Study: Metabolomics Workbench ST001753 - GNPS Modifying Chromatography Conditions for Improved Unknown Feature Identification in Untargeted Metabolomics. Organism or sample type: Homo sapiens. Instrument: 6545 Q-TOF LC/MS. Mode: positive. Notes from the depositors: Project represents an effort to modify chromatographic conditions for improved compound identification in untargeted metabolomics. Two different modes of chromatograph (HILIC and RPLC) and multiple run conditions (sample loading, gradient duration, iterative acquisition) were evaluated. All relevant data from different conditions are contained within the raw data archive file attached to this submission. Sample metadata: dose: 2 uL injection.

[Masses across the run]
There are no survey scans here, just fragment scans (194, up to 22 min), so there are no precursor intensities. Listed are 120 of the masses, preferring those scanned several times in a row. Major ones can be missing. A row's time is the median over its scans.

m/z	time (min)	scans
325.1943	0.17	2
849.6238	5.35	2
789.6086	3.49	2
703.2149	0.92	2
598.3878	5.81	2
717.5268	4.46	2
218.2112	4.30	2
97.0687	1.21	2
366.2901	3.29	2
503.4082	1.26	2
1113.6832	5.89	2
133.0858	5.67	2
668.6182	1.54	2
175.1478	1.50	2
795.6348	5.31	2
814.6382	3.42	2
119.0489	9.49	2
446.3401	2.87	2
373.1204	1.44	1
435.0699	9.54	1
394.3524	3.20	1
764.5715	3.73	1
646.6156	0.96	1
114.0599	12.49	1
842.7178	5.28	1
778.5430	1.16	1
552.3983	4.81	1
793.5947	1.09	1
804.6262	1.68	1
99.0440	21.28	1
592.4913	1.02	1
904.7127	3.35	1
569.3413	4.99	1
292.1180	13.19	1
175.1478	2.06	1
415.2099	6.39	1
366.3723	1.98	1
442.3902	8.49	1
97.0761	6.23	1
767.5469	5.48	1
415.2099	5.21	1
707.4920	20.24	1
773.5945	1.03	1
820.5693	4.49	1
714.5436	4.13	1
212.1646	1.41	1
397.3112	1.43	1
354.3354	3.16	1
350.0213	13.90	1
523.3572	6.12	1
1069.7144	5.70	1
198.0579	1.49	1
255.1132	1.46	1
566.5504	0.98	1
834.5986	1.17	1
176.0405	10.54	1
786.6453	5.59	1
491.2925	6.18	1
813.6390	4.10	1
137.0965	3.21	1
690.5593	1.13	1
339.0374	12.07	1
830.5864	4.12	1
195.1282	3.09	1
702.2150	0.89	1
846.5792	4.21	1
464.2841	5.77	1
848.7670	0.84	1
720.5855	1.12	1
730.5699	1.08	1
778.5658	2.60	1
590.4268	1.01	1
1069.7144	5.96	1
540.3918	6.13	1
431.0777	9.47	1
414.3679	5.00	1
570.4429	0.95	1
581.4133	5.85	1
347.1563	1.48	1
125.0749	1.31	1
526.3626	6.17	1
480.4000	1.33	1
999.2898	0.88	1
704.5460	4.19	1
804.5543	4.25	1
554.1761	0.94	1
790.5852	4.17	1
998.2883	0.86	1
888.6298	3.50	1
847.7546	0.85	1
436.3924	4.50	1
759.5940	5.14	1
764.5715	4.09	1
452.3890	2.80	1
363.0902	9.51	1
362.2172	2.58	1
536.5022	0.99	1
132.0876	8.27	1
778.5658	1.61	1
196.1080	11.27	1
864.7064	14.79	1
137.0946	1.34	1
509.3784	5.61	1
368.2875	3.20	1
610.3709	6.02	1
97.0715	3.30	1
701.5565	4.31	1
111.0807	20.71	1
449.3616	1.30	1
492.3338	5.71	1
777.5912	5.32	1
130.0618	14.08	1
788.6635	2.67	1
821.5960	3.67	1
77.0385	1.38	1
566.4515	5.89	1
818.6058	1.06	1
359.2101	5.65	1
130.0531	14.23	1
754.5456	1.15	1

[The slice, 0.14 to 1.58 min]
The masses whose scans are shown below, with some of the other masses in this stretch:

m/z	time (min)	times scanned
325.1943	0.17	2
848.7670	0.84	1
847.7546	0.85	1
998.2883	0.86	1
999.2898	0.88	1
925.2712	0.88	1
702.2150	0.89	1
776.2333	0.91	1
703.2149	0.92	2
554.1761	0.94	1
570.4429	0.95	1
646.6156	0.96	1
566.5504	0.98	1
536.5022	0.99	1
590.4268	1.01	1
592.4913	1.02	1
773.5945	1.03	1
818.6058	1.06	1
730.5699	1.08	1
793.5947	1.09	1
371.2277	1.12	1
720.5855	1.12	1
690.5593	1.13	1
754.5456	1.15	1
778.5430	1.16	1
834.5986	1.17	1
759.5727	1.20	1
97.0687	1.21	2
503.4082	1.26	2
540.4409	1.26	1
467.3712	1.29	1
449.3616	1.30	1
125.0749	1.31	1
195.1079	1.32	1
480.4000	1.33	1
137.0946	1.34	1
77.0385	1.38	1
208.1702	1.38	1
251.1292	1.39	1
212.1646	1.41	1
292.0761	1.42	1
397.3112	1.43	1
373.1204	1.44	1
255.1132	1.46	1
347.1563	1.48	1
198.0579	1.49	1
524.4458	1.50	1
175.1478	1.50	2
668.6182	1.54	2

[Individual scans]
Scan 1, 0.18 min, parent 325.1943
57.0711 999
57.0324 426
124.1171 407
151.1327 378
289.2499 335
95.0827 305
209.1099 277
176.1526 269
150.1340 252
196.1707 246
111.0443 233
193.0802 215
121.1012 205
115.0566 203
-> Low-mass fragments fit 121.1012 C9H13+, 57.0324 C3H5O+. No formula scored well. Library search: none.

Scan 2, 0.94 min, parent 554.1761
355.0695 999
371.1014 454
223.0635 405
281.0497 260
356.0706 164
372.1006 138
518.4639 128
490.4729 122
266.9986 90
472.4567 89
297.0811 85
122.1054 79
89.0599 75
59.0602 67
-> Low-mass fragments fit 89.0599 C4H9O2+, 59.0602 C2H7N2+. No formula scored well. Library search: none.

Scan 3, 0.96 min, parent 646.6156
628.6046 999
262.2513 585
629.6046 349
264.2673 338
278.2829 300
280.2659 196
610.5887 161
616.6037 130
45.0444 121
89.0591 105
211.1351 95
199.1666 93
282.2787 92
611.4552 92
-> Fragments are those of a ceramide. Mass fits Cer 42:3;O2, C42H79NO3, as [M+H]+.
Assigned peaks:
- 262.2513 C18H32N+
- 264.2673 C18H34N+
- 278.2829 C19H36N+
- 282.2787 C18H36NO+
- 610.5887 C42H76NO+ (2 H2O lost)
- 616.6037 C41H78NO2+ (CH2O lost)
- 628.6046 C42H78NO2+ (H2O lost)

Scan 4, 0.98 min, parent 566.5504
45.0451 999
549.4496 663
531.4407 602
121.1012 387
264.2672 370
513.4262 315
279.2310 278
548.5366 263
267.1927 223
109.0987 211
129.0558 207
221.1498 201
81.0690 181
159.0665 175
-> Tentative composition C36H72NO3+. Some main peaks are unassigned, so the spectrum may be mixed.

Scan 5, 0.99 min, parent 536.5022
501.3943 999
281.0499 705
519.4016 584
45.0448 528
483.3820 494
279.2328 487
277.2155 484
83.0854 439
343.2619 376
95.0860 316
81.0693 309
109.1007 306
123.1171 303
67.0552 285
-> Low-mass fragments fit 123.1171 C9H15+, 109.1007 C8H13+, 95.0860 C7H11+, 83.0854 C6H11+, 81.0693 C6H9+, 67.0552 C5H7+. No formula scored well. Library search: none.

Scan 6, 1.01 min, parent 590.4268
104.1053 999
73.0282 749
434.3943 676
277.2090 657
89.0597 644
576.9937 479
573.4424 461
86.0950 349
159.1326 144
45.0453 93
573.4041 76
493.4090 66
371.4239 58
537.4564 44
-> Low-mass fragments fit 89.0597 C4H9O2+, 73.0282 C3H5O2+. No formula scored well. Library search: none.

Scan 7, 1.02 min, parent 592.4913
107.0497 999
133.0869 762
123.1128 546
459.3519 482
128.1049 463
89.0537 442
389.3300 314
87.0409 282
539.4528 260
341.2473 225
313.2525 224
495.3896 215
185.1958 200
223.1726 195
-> Low-mass fragments fit 107.0497 C7H7O+. No formula scored well. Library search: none.

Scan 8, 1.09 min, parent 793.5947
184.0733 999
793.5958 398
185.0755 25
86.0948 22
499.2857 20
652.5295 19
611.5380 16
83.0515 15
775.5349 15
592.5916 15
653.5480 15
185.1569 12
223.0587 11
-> Probably PC O-38:6, C46H82NO7P, as [M+H]+. The selected precursor is its M+1 isotope peak. Confidence 0.70.

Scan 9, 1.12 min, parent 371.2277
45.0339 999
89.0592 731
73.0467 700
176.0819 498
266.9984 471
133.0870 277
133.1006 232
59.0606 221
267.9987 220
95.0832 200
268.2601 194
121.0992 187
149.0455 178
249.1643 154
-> Tentative composition C16H35O9+.

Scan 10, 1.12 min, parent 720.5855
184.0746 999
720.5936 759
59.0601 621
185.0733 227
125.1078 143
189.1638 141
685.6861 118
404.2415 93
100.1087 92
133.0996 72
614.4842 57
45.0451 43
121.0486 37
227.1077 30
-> Low-mass fragments fit 125.1078 C7H13N2+, 59.0601 C2H7N2+. No formula scored well. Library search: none.

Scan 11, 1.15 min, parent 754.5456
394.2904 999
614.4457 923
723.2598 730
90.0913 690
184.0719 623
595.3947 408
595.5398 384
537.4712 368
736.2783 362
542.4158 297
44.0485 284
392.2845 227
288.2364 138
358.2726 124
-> Low-mass fragments fit 90.0913 C4H12NO+, 44.0485 C2H6N+. No formula scored well. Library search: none.

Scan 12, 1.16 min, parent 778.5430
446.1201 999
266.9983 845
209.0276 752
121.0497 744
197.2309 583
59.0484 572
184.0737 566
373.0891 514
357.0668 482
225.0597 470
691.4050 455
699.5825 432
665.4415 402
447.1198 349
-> PC 36:6, C44H76NO8P, [M+H]+; phosphatidylcholine by its class-specific fragments. Sum composition; the individual chains are not resolved.
Assigned peaks:
- 59.0484 C3H7O+
- 121.0497 C4H9O4+
- 665.4415 C37H64NO7P+•
- 699.5825 C44H77NO5+•

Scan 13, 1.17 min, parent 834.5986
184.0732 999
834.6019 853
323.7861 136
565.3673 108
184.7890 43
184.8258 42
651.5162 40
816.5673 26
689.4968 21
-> Lipid: PC 40:6 (C48H84NO8P, [M+H]+).
Assigned peaks:
- 565.3673 C32H54O6P+
- 834.6019 C48H85NO8P+ (precursor)

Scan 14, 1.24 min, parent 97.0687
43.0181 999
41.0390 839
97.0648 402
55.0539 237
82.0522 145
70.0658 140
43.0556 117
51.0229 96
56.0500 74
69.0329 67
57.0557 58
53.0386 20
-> No formula scored well. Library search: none.

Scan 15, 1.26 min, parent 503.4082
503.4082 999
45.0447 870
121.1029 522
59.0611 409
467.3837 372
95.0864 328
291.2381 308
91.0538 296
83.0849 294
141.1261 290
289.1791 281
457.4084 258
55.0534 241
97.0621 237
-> Losses from the precursor: 2 H2O to 467.3837. Low-mass fragments fit 95.0864 C7H11+, 91.0538 C7H7+, 83.0849 C6H11+, 59.0611 C2H7N2+, 55.0534 C4H7+. No formula scored well. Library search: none.

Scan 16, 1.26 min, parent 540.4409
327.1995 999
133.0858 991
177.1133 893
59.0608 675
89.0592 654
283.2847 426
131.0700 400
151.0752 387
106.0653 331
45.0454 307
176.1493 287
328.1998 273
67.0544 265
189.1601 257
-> Low-mass fragments fit 106.0653 C7H8N+, 89.0592 C4H9O2+, 67.0544 C5H7+, 59.0608 C2H7N2+. No formula scored well. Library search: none.

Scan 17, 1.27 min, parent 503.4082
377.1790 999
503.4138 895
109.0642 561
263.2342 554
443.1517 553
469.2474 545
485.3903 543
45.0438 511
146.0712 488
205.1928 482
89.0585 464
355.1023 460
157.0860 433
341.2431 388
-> Low-mass fragments fit 89.0585 C4H9O2+. No formula scored well. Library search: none.

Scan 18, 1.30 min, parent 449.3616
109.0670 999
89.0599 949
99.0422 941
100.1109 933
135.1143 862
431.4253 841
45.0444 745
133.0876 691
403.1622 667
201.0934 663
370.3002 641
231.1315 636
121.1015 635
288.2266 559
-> Tentative composition C28H49O4+. Some main peaks are unassigned, so the spectrum may be mixed.

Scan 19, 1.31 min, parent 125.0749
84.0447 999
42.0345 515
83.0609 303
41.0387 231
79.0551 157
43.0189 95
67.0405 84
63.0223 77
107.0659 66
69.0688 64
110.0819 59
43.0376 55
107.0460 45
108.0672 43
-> No formula scored well. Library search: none.

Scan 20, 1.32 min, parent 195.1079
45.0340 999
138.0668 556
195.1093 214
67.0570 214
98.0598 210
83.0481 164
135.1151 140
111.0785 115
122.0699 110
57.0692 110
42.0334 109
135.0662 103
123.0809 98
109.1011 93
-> Low-mass fragments fit 57.0692 C4H9+. No formula scored well. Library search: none.

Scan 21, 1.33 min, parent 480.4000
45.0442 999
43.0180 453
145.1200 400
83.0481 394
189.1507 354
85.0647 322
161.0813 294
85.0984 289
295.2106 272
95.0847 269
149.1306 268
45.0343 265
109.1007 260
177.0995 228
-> Low-mass fragments fit 109.1007 C8H13+, 45.0343 C2H5O+, 43.0180 C2H3O+. No formula scored well. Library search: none.

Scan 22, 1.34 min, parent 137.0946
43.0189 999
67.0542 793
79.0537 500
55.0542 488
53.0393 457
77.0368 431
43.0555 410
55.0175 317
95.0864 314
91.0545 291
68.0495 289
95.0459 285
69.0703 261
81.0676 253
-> Low-mass fragments fit 95.0864 C7H11+, 91.0545 C7H7+, 79.0537 C6H7+, 69.0703 C5H9+, 68.0495 C4H6N+, 67.0542 C5H7+, 55.0542 C4H7+, 55.0175 C3H3O+, 43.0189 C2H3O+. No formula scored well. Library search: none.

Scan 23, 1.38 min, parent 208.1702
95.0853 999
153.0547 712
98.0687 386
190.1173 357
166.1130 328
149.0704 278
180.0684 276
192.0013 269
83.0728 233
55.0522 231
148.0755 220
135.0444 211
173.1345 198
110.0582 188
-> Low-mass fragments fit 95.0853 C7H11+. No formula scored well. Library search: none.

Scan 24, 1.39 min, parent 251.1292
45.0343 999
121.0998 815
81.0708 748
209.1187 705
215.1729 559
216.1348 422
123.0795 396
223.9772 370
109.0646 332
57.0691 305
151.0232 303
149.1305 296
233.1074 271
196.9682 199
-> Tentative composition C14H19O4+.

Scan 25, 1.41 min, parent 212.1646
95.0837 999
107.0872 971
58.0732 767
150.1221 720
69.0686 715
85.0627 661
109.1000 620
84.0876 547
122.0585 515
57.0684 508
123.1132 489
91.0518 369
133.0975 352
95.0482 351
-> Ion C12H22NO2+, likely [M+H]+ of C12H21NO2; structure open. Some main peaks are unassigned, so the spectrum may be mixed.

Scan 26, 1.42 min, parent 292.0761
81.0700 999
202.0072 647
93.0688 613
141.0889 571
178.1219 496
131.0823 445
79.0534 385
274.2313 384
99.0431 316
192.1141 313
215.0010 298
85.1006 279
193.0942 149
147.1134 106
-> Low-mass fragments fit 85.1006 C6H13+, 81.0700 C6H9+. Ranked ion formulas (unconfirmed): C13H14N3O3S+ 0.48. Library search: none.

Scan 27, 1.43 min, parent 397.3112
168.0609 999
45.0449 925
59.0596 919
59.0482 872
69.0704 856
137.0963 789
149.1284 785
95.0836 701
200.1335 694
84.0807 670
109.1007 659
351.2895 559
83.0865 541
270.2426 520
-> Low-mass fragments fit 109.1007 C8H13+, 84.0807 C5H10N+, 83.0865 C6H11+, 69.0704 C5H9+, 59.0596 C2H7N2+, 59.0482 C3H7O+. No formula scored well. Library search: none.

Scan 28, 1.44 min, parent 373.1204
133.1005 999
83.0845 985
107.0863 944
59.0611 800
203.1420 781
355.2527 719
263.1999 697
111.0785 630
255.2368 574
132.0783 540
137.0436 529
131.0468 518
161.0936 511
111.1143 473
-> Low-mass fragments fit 133.1005 C10H13+, 107.0863 C8H11+, 83.0845 C6H11+, 59.0611 C2H7N2+. No formula scored well. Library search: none.

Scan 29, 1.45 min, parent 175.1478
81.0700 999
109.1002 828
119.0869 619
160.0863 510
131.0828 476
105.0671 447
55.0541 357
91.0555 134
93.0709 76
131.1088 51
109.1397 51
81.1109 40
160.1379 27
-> Composition C13H19+; not identified further.

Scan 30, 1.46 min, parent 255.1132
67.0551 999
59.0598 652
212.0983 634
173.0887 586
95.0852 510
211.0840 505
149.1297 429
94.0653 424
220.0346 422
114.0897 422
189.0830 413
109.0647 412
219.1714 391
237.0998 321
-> Ion C15H15N2O2+, likely [M+H]+ of C15H14N2O2; structure open. Some main peaks are unassigned, so the spectrum may be mixed.

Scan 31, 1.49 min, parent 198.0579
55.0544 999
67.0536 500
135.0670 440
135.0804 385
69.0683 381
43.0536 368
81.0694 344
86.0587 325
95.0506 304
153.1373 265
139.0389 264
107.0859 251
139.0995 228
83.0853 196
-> Ion C9H12NO2S+, likely [M+H]+ of C9H11NO2S; structure open. Confidence 0.74.
Assigned peaks:
- 43.0536 C3H7+ (C6H5NO2S lost)
- 55.0544 C4H7+ (C5H5NO2S lost)
- 67.0536 C5H7+ (C4H5NO2S lost)
- 81.0694 C6H9+ (C3H3NO2S lost)
- 83.0853 C6H11+ (C3HNO2S lost)
- 86.0587 C4H8NO+ (C5H4OS lost)
- 107.0859 C8H11+ (CHNO2S lost)
- 135.0670 C8H9NO+•
- 135.0804 C9H11O+ (HNOS lost)

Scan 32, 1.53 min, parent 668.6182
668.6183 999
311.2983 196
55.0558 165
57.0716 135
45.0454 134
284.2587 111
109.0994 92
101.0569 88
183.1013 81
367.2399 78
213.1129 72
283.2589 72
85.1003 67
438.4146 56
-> Tentative composition C41H82NO5+.

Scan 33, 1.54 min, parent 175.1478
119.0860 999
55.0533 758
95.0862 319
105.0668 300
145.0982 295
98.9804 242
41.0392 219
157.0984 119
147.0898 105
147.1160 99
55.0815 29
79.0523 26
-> Composition C13H19+; not identified further. Confidence 0.93.
Assigned peaks:
- 41.0392 C3H5+ (C10H14 lost)
- 55.0533 C4H7+ (C9H12 lost)
- 95.0862 C7H11+ (C6H8 lost)
- 119.0860 C9H11+ (C4H8 lost)
- 147.1160 C11H15+ (C2H4 lost)

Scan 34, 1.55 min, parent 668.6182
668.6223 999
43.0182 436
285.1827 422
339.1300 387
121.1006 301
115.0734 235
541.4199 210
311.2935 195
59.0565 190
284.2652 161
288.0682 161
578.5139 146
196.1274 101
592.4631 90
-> Tentative composition C41H82NO5+.

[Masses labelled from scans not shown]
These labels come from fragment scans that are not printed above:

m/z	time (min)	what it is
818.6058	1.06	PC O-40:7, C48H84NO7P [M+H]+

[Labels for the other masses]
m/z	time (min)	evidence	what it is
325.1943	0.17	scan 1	not assigned
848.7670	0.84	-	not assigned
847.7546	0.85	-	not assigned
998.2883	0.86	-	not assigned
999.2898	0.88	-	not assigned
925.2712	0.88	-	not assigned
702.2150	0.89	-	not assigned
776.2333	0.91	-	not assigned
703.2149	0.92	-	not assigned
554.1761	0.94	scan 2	not assigned
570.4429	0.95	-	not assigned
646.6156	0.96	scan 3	Cer 42:3;O2, C42H79NO3 [M+H]+
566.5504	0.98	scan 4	tentatively C36H72NO3+ (the spectrum may be mixed)
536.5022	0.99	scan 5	not assigned
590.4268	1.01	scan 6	not assigned
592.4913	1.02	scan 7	not assigned
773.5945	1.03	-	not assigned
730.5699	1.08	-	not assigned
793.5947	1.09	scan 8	perhaps an isotope peak of C46H83NO7P+
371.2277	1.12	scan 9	tentatively C16H35O9+
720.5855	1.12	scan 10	not assigned
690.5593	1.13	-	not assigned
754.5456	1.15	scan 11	not assigned
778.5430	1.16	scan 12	PC 36:6, C44H76NO8P [M+H]+
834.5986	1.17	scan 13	PC 40:6, C48H84NO8P [M+H]+
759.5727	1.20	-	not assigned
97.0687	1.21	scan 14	not assigned
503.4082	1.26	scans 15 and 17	not assigned
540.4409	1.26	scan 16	not assigned
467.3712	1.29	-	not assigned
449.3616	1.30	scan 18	tentatively C28H49O4+ (the spectrum may be mixed)
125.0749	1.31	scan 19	not assigned
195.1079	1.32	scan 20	not assigned
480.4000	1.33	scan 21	not assigned
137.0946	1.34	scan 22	not assigned
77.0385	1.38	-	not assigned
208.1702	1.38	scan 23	not assigned
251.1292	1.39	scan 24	tentatively C14H19O4+
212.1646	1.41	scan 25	probably C12H21NO2 [M+H]+ (the spectrum may be mixed)
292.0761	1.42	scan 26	not assigned
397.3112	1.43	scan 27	not assigned
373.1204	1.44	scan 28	not assigned
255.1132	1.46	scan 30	probably C15H14N2O2 [M+H]+ (the spectrum may be mixed)
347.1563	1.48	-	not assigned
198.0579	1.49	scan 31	probably C9H11NO2S [M+H]+
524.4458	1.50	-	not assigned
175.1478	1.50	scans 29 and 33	probably C13H19+
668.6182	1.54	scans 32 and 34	tentatively C41H82NO5+